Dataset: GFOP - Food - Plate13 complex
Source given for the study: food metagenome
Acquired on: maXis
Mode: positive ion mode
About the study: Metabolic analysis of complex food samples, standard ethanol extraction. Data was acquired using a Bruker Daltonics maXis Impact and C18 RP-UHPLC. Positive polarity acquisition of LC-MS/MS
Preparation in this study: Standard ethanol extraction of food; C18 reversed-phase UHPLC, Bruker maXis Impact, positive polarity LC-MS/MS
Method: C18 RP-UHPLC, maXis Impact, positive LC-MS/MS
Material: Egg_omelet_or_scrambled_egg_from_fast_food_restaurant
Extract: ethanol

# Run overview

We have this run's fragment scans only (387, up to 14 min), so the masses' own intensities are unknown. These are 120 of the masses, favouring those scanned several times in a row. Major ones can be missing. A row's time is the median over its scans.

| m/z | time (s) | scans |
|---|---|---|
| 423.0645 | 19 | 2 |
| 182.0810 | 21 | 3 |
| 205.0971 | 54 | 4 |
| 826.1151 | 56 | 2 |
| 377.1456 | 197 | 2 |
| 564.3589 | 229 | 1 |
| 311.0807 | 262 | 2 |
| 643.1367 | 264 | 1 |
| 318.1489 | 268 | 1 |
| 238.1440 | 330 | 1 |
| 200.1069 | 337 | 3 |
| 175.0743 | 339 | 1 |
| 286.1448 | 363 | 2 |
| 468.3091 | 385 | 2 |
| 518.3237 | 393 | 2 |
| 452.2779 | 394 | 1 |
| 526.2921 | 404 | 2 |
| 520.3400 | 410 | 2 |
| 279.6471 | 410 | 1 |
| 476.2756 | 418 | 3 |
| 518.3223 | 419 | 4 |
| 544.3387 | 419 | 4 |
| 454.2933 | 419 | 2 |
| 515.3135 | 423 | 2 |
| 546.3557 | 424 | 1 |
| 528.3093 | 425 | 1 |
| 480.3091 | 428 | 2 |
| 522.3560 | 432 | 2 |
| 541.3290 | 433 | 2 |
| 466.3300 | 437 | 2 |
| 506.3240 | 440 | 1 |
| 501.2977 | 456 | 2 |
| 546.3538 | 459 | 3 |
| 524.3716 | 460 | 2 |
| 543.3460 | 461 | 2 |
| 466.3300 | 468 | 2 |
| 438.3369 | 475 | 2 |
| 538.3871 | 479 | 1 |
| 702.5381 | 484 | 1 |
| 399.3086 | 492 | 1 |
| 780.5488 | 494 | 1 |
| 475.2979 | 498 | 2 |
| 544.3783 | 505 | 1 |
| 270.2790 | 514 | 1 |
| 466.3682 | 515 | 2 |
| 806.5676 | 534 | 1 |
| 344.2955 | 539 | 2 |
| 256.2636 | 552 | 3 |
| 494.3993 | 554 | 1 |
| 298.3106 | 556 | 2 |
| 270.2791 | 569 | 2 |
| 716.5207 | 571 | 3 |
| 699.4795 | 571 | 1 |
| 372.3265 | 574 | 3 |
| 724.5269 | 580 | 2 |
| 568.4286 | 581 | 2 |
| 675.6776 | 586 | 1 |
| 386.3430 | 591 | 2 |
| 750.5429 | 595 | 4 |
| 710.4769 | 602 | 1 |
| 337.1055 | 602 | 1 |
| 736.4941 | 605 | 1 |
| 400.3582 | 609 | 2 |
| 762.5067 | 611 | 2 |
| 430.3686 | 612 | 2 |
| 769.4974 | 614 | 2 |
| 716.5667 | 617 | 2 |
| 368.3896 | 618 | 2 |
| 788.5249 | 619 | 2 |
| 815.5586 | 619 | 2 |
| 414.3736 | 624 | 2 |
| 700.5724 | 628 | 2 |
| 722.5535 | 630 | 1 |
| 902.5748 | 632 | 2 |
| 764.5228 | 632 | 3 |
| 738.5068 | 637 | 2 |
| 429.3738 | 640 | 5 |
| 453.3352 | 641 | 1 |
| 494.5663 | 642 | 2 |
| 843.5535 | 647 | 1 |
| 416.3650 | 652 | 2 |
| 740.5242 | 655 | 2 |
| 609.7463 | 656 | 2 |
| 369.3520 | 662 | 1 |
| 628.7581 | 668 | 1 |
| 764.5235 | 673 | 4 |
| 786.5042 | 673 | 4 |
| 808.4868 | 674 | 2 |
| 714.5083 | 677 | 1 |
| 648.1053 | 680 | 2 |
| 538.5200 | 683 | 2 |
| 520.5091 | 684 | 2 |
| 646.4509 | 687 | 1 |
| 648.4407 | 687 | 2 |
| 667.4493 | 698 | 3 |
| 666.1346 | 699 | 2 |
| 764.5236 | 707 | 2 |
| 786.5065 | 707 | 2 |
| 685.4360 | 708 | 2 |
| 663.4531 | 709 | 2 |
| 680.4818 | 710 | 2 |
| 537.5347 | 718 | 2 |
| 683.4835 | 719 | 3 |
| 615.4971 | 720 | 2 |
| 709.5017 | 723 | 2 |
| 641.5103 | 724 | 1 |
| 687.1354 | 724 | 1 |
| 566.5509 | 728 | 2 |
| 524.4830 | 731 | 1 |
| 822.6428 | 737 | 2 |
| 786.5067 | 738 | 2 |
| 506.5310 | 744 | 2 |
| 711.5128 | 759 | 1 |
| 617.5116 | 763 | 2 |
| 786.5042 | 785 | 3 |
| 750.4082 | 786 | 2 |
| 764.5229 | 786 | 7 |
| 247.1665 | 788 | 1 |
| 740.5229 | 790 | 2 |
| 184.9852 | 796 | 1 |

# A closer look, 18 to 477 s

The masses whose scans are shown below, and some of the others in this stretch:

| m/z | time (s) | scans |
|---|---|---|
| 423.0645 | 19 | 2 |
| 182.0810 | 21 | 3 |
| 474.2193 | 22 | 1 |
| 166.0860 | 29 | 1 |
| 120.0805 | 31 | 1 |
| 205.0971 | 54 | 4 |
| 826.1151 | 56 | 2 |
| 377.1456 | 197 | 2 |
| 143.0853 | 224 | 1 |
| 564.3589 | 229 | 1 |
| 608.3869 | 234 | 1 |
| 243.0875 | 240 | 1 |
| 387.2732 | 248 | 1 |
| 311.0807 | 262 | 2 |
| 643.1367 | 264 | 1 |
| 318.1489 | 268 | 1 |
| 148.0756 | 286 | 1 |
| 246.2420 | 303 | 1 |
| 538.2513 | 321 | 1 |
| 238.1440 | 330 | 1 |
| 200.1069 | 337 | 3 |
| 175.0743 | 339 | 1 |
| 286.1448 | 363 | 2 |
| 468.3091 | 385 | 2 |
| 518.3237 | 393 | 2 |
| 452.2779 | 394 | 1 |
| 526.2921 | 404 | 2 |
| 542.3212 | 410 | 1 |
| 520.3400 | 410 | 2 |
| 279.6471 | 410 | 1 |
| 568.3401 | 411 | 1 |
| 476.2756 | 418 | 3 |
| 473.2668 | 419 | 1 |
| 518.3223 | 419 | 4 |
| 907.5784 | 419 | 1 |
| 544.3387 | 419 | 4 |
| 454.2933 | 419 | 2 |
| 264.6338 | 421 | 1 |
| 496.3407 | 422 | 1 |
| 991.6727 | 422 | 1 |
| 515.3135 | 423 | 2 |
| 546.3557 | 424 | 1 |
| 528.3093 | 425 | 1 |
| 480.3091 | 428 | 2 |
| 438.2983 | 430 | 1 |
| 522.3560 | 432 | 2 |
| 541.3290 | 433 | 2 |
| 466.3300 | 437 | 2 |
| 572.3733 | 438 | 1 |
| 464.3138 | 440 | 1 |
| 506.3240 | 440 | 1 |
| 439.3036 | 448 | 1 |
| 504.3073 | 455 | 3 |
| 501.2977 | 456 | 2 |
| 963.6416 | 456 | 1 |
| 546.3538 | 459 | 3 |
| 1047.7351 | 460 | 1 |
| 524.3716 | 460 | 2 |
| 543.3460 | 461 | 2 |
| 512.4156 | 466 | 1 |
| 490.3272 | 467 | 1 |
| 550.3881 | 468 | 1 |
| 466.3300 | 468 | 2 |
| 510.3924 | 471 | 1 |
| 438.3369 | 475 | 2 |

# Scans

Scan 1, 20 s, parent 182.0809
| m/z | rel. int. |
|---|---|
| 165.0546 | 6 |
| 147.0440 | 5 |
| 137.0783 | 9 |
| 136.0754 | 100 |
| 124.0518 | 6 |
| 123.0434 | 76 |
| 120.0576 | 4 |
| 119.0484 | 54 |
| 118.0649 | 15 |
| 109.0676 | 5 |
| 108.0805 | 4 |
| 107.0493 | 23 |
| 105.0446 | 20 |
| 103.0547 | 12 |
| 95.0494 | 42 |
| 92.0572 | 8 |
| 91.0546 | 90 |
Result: C9H11NO3, seen as [M+H]+. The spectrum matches Tyrosine, c1(CC(N)C(=O)O)ccc(O)cc1 (MSI level 2). Class: Organic acids and derivatives / Carboxylic acids and derivatives.
Peak formulas, by exact mass: 91.0546 = C7H7+ benzyl/tropylium; 95.0494 = C6H7O+ from *c1ccc(O)cc1; 103.0547 = C8H7+ (loss of CH5NO3); 107.0493 = C7H7O+ hydroxybenzyl; 118.0649 = C8H8N+ (loss of CH2O2 + H2O); 119.0484 = C8H7O+ (loss of CH5NO2); 123.0434 = C7H7O2+ (loss of C2H5NO); 136.0754 = C8H10NO+ tyrosine immonium; 147.0440 = C9H7O2+ (loss of H2O + NH3); 165.0546 = C9H9O3+ (loss of NH3)

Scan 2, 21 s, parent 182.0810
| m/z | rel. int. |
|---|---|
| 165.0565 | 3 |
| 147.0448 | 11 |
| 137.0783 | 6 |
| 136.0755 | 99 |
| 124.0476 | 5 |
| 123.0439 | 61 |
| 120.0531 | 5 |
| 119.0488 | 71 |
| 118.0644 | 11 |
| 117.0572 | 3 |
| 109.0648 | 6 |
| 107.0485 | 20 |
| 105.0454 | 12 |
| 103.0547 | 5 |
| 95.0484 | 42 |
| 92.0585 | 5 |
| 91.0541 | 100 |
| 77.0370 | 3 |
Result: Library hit: Tyrosine; C9H11NO3; [M+H]+; NC(Cc1ccc(O)cc1)C(=O)O.
Peak formulas, by exact mass: 91.0541 = C7H7+ benzyl/tropylium; 95.0484 = C6H7O+ from *c1ccc(O)cc1; 103.0547 = C8H7+ (loss of CH5NO3); 107.0485 = C7H7O+ hydroxybenzyl; 109.0648 = C7H9O+ from *Cc1ccc(O)cc1; 118.0644 = C8H8N+ (loss of CH2O2 + H2O); 119.0488 = C8H7O+ (loss of CH5NO2); 123.0439 = C7H7O2+ (loss of C2H5NO); 136.0755 = C8H10NO+ tyrosine immonium

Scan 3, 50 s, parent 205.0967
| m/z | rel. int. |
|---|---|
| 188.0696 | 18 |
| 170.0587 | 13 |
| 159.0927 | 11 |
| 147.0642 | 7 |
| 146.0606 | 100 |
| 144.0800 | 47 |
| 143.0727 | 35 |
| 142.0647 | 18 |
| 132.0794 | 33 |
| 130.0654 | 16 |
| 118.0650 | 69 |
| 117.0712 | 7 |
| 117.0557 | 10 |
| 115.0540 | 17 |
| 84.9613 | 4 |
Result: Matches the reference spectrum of Tryptophan. Formula C11H12N2O2, ion [M+H]+, structure NC(Cc1c[nH]c2ccccc12)C(=O)O.
Peak formulas, by exact mass: 115.0540 = C9H7+ (loss of C2H6N2O2); 118.0650 = C8H8N+ from *c1c[nH]c2ccccc12; 130.0654 = C9H8N+ indolylmethyl (quinolinium); 142.0647 = C10H8N+ (loss of CH5NO2); 143.0727 = C10H9N+•; 144.0800 = C10H10N+ (loss of CH3NO2); 146.0606 = C9H8NO+ (loss of C2H5NO); 188.0696 = C11H10NO2+ (loss of NH3)

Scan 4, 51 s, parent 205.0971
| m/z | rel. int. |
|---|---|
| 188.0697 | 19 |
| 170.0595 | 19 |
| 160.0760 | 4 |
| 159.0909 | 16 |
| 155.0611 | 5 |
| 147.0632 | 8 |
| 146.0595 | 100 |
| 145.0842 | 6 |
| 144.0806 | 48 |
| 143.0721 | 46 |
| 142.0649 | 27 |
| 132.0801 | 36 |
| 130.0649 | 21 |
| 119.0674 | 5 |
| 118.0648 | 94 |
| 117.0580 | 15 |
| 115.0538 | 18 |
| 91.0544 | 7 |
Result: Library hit: Tryptophan; C11H12N2O2; [M+H]+; c12ccccc1[nH]cc2CC(N)C(=O)O. Compound class: Organoheterocyclic compounds / Indoles and derivatives.
Peak formulas, by exact mass: 91.0544 = C7H7+ (loss of C4H6N2O2); 115.0538 = C9H7+ (loss of C2H6N2O2); 117.0580 = C8H7N+•; 118.0648 = C8H8N+ from *c1c[nH]c2ccccc12; 130.0649 = C9H8N+ indolylmethyl (quinolinium); 132.0801 = C9H10N+ from *Cc1c[nH]c2ccccc12; 142.0649 = C10H8N+ (loss of CH5NO2); 143.0721 = C10H9N+•; 144.0806 = C10H10N+ (loss of CH3NO2); 146.0595 = C9H8NO+ (loss of C2H5NO); 159.0909 = C10H11N2+ tryptophan immonium; 170.0595 = C11H8NO+ (loss of H2O + NH3); 188.0697 = C11H10NO2+ (loss of NH3)

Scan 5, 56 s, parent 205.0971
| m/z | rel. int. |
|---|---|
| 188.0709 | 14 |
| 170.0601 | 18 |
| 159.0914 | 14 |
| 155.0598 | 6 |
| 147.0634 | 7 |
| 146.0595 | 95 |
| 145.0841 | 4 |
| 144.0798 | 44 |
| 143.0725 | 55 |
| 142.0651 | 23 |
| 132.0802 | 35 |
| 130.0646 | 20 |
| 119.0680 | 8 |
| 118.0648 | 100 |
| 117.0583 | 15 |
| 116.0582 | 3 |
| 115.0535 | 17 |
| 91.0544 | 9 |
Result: Tryptophan, C11H12N2O2, [M+H]+, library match (level 2). SMILES NC(Cc1c[nH]c2ccccc12)C(=O)O. (Indoles and derivatives).
Peak formulas, by exact mass: 91.0544 = C7H7+ (loss of C4H6N2O2); 115.0535 = C9H7+ (loss of C2H6N2O2); 118.0648 = C8H8N+ from *c1c[nH]c2ccccc12; 130.0646 = C9H8N+ indolylmethyl (quinolinium); 132.0802 = C9H10N+ from *Cc1c[nH]c2ccccc12; 142.0651 = C10H8N+ (loss of CH5NO2); 143.0725 = C10H9N+•; 144.0798 = C10H10N+ (loss of CH3NO2); 146.0595 = C9H8NO+ (loss of C2H5NO); 159.0914 = C10H11N2+ tryptophan immonium; 170.0601 = C11H8NO+ (loss of H2O + NH3); 188.0709 = C11H10NO2+ (loss of NH3)

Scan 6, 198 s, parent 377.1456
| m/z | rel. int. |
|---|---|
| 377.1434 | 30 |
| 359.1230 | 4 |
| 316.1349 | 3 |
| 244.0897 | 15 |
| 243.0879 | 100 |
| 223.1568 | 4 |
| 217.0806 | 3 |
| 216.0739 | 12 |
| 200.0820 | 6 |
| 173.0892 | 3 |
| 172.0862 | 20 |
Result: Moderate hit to Riboflavin, n1c2c(O)nc(=O)nc-2n(CC(O)C(O)C(O)CO)c2cc(C)c(C)cc12; C17H20N4O6 as [M+H]+. The formula is firmer than the structure. Class: Organoheterocyclic compounds / Pteridines and derivatives.
Peak formulas, by exact mass: 172.0862 = C10H10N3+; 200.0820 = C11H10N3O+ (loss of C6H11NO5); 216.0739 = C8H12N2O5+•; 243.0879 = C12H11N4O2+ (loss of C5H10O4); 377.1434 = C17H21N4O6+ (precursor)

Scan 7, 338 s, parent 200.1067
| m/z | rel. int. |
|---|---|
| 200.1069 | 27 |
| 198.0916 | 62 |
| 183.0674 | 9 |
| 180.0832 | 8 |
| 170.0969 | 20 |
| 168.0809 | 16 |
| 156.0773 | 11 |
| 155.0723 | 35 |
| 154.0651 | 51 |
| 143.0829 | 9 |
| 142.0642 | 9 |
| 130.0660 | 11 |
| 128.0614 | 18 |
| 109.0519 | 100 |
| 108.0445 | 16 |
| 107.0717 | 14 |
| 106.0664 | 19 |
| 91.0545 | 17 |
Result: Likely formula C13H13NO ([M+H]+, ion C13H14NO+). (p = 0.97).
Possible structures for C13H13NO [M+H]+ (probability): 4-(2-methylanilino)phenol, Cc1ccccc1Nc1ccc(O)cc1, p=21%; something else, p=79%
Peak formulas, by exact mass: 91.0545 = C7H7+ (loss of C6H7NO); 108.0445 = C6H6NO+ (loss of C7H8); 109.0519 = C6H7NO+•; 128.0614 = C10H8+•; 142.0642 = C10H8N+ (loss of C3H6O); 154.0651 = C11H8N+ (loss of C2H6O); 155.0723 = C11H9N+•; 168.0809 = C12H10N+ (loss of CH4O); 170.0969 = C12H12N+ (loss of CH2O); 200.1069 = C13H14NO+ (precursor)

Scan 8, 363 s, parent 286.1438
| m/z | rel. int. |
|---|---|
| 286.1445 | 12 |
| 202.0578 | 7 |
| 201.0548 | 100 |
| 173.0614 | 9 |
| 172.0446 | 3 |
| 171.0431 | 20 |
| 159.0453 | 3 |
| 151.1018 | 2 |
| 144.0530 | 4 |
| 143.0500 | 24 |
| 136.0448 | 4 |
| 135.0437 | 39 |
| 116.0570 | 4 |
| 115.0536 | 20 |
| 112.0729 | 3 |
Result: Level 2: Piperine | C17H19NO3 | [M+H]+ | O=C(C=CC=Cc1ccc2c(c1)OCO2)N1CCCCC1. (Alkaloids and derivatives).
Peak formulas, by exact mass: 115.0536 = C9H7+ (loss of C8H13NO3); 135.0437 = C8H7O2+ (loss of C9H13NO); 171.0431 = C11H7O2+ (loss of C6H13NO); 201.0548 = C12H9O3+ from *C(=O)C=CC=Cc1ccc2c(c1)OCO2; 286.1445 = C17H20NO3+ (precursor)

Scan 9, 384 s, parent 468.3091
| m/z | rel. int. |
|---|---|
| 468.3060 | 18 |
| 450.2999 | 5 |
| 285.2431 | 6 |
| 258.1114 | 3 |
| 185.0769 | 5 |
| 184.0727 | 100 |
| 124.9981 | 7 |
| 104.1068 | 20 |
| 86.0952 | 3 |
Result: LPC 14:0, C22H46NO7P, [M+H]+; lysophosphatidylcholine by its class-specific fragments.
Peak formulas, by exact mass: 104.1068 = C5H14NO+; 184.0727 = C5H15NO4P+; 285.2431 = C17H33O3+ (loss of C5H14NO4P); 468.3060 = C22H47NO7P+ (precursor)

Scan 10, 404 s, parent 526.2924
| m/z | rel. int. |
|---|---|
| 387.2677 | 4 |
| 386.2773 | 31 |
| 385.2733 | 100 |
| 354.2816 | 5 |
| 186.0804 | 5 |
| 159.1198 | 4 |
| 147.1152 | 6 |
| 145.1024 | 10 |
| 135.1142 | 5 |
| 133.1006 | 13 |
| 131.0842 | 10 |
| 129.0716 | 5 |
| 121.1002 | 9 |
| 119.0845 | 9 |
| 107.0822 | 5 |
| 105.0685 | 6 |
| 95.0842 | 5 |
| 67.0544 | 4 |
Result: Fragments are those of a lysophosphatidylethanolamine. Mass fits LPE 22:6, C27H44NO7P, as [M+H]+.
Peak formulas, by exact mass: 67.0544 = C5H7+; 119.0845 = C9H11+; 121.1002 = C9H13+; 133.1006 = C10H13+; 385.2733 = C25H37O3+ (loss of C2H8NO4P)

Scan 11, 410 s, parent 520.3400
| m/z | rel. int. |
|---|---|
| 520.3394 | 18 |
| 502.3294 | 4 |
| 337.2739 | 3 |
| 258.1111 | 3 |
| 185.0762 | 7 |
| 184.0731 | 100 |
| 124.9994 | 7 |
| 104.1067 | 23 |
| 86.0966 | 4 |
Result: lysophosphatidylcholine; LPC 18:2; C26H50NO7P; [M+H]+.
Peak formulas, by exact mass: 86.0966 = C5H12N+; 104.1067 = C5H14NO+; 124.9994 = C2H6O4P+; 184.0731 = C5H15NO4P+; 502.3294 = C26H49NO6P+ (loss of H2O); 520.3394 = C26H51NO7P+ (precursor)

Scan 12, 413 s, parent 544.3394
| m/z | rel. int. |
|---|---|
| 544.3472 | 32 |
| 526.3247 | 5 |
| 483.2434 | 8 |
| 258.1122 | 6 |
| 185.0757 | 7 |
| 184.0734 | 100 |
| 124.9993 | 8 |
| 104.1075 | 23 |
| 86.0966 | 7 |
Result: lysophosphatidylcholine; LPC 20:4; C28H50NO7P; [M+H]+.
Peak formulas, by exact mass: 86.0966 = C5H12N+; 104.1075 = C5H14NO+; 124.9993 = C2H6O4P+; 184.0734 = C5H15NO4P+; 258.1122 = C15H16NO3+

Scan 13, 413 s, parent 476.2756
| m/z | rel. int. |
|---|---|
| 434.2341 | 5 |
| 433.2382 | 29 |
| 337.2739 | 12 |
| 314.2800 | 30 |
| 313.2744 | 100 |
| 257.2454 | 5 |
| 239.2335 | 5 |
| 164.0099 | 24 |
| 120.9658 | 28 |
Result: Likely formula C21H44NO7P ([M+Na]+, ion C21H44NNaO7P+). (p = 0.95). Class: Glycerophospholipids.
Peak formulas, by exact mass: 313.2744 = C19H37O3+ (loss of C2H7NNaO4P)

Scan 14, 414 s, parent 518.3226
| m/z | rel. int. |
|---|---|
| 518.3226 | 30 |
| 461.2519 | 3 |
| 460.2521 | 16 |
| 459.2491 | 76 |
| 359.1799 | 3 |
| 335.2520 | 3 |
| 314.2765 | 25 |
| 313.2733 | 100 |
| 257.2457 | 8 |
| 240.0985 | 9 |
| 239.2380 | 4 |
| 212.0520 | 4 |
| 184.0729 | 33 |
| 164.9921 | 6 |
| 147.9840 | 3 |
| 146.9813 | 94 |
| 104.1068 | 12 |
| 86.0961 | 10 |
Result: Tentatively the lipid LPC 16:0 (C24H50NO7P, [M+Na]+). (p = 0.70).
Peak formulas, by exact mass: 86.0961 = C5H12N+; 104.1068 = C5H14NO+; 146.9813 = C2H5NaO4P+; 164.9921 = C2H7NaO5P+; 313.2733 = C19H37O3+; 459.2491 = C21H41NaO7P+ (loss of C3H9N)

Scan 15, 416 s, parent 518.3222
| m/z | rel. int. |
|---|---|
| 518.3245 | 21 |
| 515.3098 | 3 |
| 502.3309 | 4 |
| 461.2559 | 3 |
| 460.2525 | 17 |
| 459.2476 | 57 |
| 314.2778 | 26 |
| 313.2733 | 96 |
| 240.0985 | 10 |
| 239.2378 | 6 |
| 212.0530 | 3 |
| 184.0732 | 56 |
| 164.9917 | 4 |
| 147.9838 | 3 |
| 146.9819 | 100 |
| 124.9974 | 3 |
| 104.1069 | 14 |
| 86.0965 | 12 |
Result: Probably LPC 16:0, C24H50NO7P, as [M+Na]+. (p = 0.70).
Peak formulas, by exact mass: 86.0965 = C5H12N+; 104.1069 = C5H14NO+; 146.9819 = C2H5NaO4P+; 313.2733 = C19H37O3+; 459.2476 = C21H41NaO7P+ (loss of C3H9N); 518.3245 = C24H50NNaO7P+ (precursor)

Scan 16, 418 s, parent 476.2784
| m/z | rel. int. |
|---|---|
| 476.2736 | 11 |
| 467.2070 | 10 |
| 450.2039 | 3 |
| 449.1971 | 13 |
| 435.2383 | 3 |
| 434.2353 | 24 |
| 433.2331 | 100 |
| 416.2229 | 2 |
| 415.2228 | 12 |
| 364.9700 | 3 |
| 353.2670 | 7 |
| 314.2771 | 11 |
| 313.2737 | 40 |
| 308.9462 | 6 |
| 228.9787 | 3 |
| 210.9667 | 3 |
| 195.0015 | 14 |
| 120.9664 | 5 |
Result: Ranked ion formulas (unconfirmed): C23H43NO7P+ 0.30. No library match.

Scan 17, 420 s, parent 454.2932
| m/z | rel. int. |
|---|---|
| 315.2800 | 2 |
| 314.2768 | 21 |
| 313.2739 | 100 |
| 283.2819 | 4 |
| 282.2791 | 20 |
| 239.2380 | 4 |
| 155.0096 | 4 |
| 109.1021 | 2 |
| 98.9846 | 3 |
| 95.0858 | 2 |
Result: Comes out with scan 13, and the two masses fit one molecule, C21H44NO7P, as [M+Na]+ there and [M+H]+ here. lysophosphatidylethanolamine; LPE 16:0; C21H44NO7P; [M+H]+.
Peak formulas, by exact mass: 155.0096 = C3H8O5P+; 282.2791 = C18H36NO+ (loss of C3H9O6P); 313.2739 = C19H37O3+ (loss of C2H8NO4P)

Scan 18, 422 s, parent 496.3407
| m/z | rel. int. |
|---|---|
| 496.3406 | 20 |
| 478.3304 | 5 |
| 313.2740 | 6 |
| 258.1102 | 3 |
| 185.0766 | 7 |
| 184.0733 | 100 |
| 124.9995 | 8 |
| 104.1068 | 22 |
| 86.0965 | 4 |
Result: Appears at about the same time as scan 15, and together they fit one molecule, C24H50NO7P, as [M+Na]+ there and [M+H]+ here. Fragments are those of a lysophosphatidylcholine. Mass fits LPC 16:0, C24H50NO7P, as [M+H]+.
Peak formulas, by exact mass: 86.0965 = C5H12N+; 104.1068 = C5H14NO+; 124.9995 = C2H6O4P+; 184.0733 = C5H15NO4P+; 313.2740 = C19H37O3+ (loss of C5H14NO4P); 478.3304 = C24H49NO6P+ (loss of H2O); 496.3406 = C24H51NO7P+ (precursor)

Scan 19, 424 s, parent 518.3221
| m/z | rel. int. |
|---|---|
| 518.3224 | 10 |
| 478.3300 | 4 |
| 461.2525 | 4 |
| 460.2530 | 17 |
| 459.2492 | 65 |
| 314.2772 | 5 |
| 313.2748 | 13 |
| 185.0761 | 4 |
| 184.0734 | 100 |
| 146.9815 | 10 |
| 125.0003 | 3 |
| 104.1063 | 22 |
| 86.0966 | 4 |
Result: Composition C24H50NNaO7P+; not identified further. (p = 1.00). Class: Glycerophospholipids.
Peak formulas, by exact mass: 86.0966 = C5H12N+; 104.1063 = C5H14NO+; 146.9815 = C2H5NaO4P+; 459.2492 = C21H41NaO7P+ (loss of C3H9N); 518.3224 = C24H50NNaO7P+ (precursor)

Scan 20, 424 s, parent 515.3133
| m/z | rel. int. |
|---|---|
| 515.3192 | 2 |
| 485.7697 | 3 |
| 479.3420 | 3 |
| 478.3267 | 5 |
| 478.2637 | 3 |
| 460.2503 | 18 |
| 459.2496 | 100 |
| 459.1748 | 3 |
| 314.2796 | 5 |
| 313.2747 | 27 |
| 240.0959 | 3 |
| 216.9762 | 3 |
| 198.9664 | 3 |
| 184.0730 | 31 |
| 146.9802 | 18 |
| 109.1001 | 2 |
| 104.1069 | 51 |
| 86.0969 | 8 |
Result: Losses from the precursor: C4H8 to 459.2496. Fragments with one fitting formula: 104.1069 C5H14NO+, 86.0969 C5H12N+. Formula: undetermined. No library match.

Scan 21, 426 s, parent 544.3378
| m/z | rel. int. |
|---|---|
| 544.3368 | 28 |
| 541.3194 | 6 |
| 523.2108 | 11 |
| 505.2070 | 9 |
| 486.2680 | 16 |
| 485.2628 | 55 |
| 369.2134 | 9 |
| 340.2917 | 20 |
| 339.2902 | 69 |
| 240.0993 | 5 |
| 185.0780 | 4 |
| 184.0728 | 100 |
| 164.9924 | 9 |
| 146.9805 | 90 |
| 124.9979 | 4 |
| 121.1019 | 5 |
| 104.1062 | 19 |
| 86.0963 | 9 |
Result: Composition C26H52NNaO7P+; not identified further. (p = 0.95). Class: Glycerophospholipids.
Peak formulas, by exact mass: 86.0963 = C5H12N+; 104.1062 = C5H14NO+; 121.1019 = C9H13+; 164.9924 = C2H7NaO5P+; 339.2902 = C21H39O3+; 485.2628 = C23H43NaO7P+ (loss of C3H9N); 544.3368 = C26H52NNaO7P+ (precursor)

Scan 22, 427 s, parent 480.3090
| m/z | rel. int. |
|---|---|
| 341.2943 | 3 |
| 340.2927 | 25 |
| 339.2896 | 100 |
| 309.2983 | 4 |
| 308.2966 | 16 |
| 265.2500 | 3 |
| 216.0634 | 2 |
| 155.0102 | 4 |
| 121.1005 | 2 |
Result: Fragments are those of a lysophosphatidylethanolamine. Mass fits LPE 18:1, C23H46NO7P, as [M+H]+.
Peak formulas, by exact mass: 339.2896 = C21H39O3+ (loss of C2H8NO4P)

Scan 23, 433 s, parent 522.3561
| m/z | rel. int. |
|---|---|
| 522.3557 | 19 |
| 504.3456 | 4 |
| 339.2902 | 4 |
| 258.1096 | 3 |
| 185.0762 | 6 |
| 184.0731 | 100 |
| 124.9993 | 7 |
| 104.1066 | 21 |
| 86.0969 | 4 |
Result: Lipid: LPC 18:1 (C26H52NO7P, [M+H]+). The chain is known only by its carbons and double bonds.
Peak formulas, by exact mass: 86.0969 = C5H12N+; 104.1066 = C5H14NO+; 124.9993 = C2H6O4P+; 184.0731 = C5H15NO4P+; 339.2902 = C21H39O3+ (loss of C5H14NO4P); 504.3456 = C26H51NO6P+ (loss of H2O); 522.3557 = C26H53NO7P+ (precursor)

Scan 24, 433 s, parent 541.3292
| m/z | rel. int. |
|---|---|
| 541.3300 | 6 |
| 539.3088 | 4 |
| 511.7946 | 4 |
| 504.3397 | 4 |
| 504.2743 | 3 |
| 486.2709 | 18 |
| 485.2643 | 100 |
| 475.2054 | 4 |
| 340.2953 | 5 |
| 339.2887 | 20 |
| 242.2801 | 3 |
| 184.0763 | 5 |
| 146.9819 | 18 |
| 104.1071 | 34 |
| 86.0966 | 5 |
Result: Losses from the precursor: C4H8 to 485.2643. Fragments with one fitting formula: 104.1071 C5H14NO+. Formula: undetermined. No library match.

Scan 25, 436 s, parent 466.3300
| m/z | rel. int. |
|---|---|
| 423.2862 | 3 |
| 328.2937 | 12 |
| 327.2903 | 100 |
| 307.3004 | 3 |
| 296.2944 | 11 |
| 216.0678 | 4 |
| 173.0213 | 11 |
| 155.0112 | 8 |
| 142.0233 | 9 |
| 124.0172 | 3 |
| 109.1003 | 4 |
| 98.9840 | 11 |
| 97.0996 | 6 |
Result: Likely formula C23H48NO6P ([M+H]+, ion C23H49NO6P+). (p = 0.99).
Peak formulas, by exact mass: 98.9840 = H4O4P+; 173.0213 = C3H10O6P+; 296.2944 = C19H38NO+ (loss of C4H11O5P); 327.2903 = C20H39O3+ (loss of C3H10NO3P)

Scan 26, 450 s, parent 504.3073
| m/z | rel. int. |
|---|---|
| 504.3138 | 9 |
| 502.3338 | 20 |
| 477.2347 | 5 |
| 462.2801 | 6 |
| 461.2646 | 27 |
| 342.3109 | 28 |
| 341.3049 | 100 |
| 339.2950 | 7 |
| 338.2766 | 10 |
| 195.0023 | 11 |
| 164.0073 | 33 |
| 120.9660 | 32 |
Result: Probably LPE 18:0, C23H48NO7P, as [M+Na]+. (p = 0.75).
Peak formulas, by exact mass: 164.0073 = C2H8NNaO4P+; 195.0023 = C3H9NaO6P+; 341.3049 = C21H41O3+ (loss of C2H7NNaO4P); 461.2646 = C21H43NaO7P+ (loss of C2H5N)

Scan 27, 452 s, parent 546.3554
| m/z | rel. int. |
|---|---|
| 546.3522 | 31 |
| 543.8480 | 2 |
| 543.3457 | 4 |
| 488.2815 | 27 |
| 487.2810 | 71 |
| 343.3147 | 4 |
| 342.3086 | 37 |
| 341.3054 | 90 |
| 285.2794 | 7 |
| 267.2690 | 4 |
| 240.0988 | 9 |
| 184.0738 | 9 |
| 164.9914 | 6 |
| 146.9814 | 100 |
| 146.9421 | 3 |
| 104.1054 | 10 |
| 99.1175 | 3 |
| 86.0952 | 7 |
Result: Probably LPC 18:0, C26H54NO7P, as [M+Na]+. (p = 0.75).
Peak formulas, by exact mass: 146.9814 = C2H5NaO4P+; 164.9914 = C2H7NaO5P+; 285.2794 = C18H37O2+; 341.3054 = C21H41O3+; 546.3522 = C26H54NNaO7P+ (precursor)

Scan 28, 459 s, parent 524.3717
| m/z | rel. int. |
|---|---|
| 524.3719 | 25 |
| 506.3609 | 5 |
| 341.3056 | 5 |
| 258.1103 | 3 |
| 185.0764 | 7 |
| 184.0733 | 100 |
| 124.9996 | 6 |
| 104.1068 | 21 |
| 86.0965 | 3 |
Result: Comes out with scan 27, and together they fit one molecule, C26H54NO7P, as [M+Na]+ there and [M+H]+ here. Fragments are those of a lysophosphatidylcholine. Mass fits LPC 18:0, C26H54NO7P, as [M+H]+.
Peak formulas, by exact mass: 104.1068 = C5H14NO+; 124.9996 = C2H6O4P+; 184.0733 = C5H15NO4P+; 341.3056 = C21H41O3+ (loss of C5H14NO4P); 506.3609 = C26H53NO6P+ (loss of H2O); 524.3719 = C26H55NO7P+ (precursor)

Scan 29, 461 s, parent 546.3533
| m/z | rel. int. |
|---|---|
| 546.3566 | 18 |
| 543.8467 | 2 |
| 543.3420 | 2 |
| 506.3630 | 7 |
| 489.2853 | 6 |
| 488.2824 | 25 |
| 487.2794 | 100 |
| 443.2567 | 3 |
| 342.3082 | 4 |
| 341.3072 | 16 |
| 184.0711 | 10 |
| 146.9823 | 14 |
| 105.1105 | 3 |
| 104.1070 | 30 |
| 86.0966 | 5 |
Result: Tentatively the lipid LPC 18:0 (C26H54NO7P, [M+Na]+). (p = 0.54).
Peak formulas, by exact mass: 86.0966 = C5H12N+; 104.1070 = C5H14NO+; 146.9823 = C2H5NaO4P+; 341.3072 = C24H39N+•; 487.2794 = C23H45NaO7P+ (loss of C3H9N)

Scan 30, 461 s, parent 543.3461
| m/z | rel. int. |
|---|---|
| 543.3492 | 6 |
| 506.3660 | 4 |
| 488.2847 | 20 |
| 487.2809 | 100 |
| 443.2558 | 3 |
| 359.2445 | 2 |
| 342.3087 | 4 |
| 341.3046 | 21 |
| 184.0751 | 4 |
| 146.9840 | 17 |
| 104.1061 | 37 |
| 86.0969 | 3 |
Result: Losses from the precursor: C4H8 to 487.2809. Fragments with one fitting formula: 104.1061 C5H14NO+. Formula: undetermined. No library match.

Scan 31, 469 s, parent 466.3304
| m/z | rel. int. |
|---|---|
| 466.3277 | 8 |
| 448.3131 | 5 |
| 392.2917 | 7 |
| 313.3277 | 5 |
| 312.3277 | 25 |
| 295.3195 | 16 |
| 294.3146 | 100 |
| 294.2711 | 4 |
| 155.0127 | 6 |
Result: Likely formula C23H48NO6P ([M+H]+, ion C23H49NO6P+). (p = 0.98). Class: Glycerophospholipids.
Possible structures for C23H48NO6P [M+H]+ (probability): CCCCCCCCC=CCCCCCCCCNCCOP(=O)(O)OCC(O)CO (in silico), p=9%; something else, p=91%
Peak formulas, by exact mass: 294.3146 = C20H40N+ (loss of C3H9O6P); 392.2917 = C20H43NO4P+ (loss of C3H6O2); 466.3277 = C23H49NO6P+ (precursor)

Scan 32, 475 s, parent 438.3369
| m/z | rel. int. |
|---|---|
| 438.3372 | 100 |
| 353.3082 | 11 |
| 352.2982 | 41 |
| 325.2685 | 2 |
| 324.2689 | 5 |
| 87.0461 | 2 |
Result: Ranked ion formulas (unconfirmed): C29H44NO2+ 0.81. The first would be C29H43NO2 as [M+H]+. Under C29H44NO2+: fragment formulas: 352.2982 C25H38N+, 324.2689 C23H34N+. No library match.

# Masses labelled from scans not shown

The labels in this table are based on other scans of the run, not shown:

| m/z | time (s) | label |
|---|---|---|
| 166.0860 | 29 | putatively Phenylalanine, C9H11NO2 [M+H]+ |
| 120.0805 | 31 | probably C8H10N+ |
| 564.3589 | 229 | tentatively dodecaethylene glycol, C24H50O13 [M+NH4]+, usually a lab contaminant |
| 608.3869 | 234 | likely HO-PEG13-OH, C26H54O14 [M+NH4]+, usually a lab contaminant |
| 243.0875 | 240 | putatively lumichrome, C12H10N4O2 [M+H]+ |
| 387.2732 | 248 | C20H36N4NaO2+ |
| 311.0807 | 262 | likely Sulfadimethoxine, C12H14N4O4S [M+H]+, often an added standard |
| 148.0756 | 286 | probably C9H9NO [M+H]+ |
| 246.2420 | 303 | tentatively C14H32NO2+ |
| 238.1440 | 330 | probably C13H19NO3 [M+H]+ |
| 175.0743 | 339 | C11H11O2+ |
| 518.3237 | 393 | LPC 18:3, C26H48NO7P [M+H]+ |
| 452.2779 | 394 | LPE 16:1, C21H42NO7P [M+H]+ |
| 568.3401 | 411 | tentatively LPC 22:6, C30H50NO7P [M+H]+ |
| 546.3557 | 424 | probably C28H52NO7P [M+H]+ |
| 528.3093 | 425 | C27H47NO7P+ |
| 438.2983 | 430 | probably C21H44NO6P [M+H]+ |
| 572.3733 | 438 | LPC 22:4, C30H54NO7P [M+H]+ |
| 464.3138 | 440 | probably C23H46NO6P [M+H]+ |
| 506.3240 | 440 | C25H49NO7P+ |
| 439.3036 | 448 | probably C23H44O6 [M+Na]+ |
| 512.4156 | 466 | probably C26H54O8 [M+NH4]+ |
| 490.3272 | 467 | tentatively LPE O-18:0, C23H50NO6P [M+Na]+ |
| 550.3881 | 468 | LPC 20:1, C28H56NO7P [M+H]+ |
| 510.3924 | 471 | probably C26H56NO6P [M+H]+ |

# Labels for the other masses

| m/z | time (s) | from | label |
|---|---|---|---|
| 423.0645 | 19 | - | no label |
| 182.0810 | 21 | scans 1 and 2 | putatively Tyrosine, C9H11NO3 [M+H]+ |
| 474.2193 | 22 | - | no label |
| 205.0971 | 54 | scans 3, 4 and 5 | putatively Tryptophan, C11H12N2O2 [M+H]+ |
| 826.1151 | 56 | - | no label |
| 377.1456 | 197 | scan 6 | tentatively Riboflavin or an isomer, C17H20N4O6 [M+H]+ |
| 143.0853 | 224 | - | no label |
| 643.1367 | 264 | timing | probably [2M+Na]+ of the molecule that gives 311.0807 (likely Sulfadimethoxine), often an added standard |
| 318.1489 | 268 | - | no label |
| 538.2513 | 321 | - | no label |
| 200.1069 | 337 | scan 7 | probably C13H13NO [M+H]+ |
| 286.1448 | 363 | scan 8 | putatively Piperine, C17H19NO3 [M+H]+ |
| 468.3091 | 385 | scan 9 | LPC 14:0, C22H46NO7P [M+H]+ |
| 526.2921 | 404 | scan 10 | LPE 22:6, C27H44NO7P [M+H]+ |
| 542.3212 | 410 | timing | probably [M+Na]+ of the molecule that gives 520.3400 (LPC 18:2) |
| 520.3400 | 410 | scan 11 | LPC 18:2, C26H50NO7P [M+H]+ |
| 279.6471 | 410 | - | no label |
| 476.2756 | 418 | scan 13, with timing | probably [M+Na]+ of the molecule that gives 454.2933 (LPE 16:0) |
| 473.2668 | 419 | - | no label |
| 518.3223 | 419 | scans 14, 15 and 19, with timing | probably [M+Na]+ of the molecule that gives 496.3407 (LPC 16:0) |
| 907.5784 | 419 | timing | probably [2M+H]+ of the molecule that gives 454.2933 (LPE 16:0) |
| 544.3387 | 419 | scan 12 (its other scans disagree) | LPC 20:4, C28H50NO7P [M+H]+ |
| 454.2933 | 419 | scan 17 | LPE 16:0, C21H44NO7P [M+H]+ |
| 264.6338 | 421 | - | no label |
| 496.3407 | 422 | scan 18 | LPC 16:0, C24H50NO7P [M+H]+ |
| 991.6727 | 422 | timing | probably [2M+H]+ of the molecule that gives 496.3407 (LPC 16:0) |
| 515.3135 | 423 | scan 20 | no label |
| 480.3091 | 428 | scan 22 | LPE 18:1, C23H46NO7P [M+H]+ |
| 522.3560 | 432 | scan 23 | LPC 18:1, C26H52NO7P [M+H]+ |
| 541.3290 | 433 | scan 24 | no label |
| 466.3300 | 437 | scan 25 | probably C23H48NO6P [M+H]+ |
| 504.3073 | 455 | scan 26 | likely LPE 18:0, C23H48NO7P [M+Na]+ |
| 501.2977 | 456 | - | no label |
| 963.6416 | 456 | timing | probably [2M+H]+ of the molecule that gives 504.3073 (likely LPE 18:0) |
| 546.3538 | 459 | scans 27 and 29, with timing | probably [M+Na]+ of the molecule that gives 524.3716 (LPC 18:0) |
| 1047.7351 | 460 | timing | probably [2M+H]+ of the molecule that gives 524.3716 (LPC 18:0) |
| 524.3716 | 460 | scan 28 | LPC 18:0, C26H54NO7P [M+H]+ |
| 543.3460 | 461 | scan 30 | no label |
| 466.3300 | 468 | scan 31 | probably C23H48NO6P [M+H]+ |
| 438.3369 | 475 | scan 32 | no label |

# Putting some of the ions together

- At 262 s, 2 masses probably come from one molecule, likely Sulfadimethoxine (C12H14N4O4S), often an added standard: 311.0807 [M+H]+ and 643.1367 [2M+Na]+.
- At 410 s, 2 masses probably come from one molecule, LPC 18:2 (C26H50NO7P): 520.3400 [M+H]+ and 542.3212 [M+Na]+.
- At 419 s, 3 masses probably come from one molecule, LPE 16:0 (C21H44NO7P): 454.2933 [M+H]+, 476.2756 [M+Na]+ and 907.5784 [2M+H]+.
- At 422 s, 3 masses probably come from one molecule, LPC 16:0 (C24H50NO7P): 496.3407 [M+H]+, 518.3223 [M+Na]+ and 991.6727 [2M+H]+.
- At 455 s, 2 masses probably come from one molecule, likely LPE 18:0 (C23H48NO7P): 504.3073 [M+Na]+ and 963.6416 [2M+H]+.
- At 460 s, 3 masses probably come from one molecule, LPC 18:0 (C26H54NO7P): 524.3716 [M+H]+, 546.3538 [M+Na]+ and 1047.7351 [2M+H]+.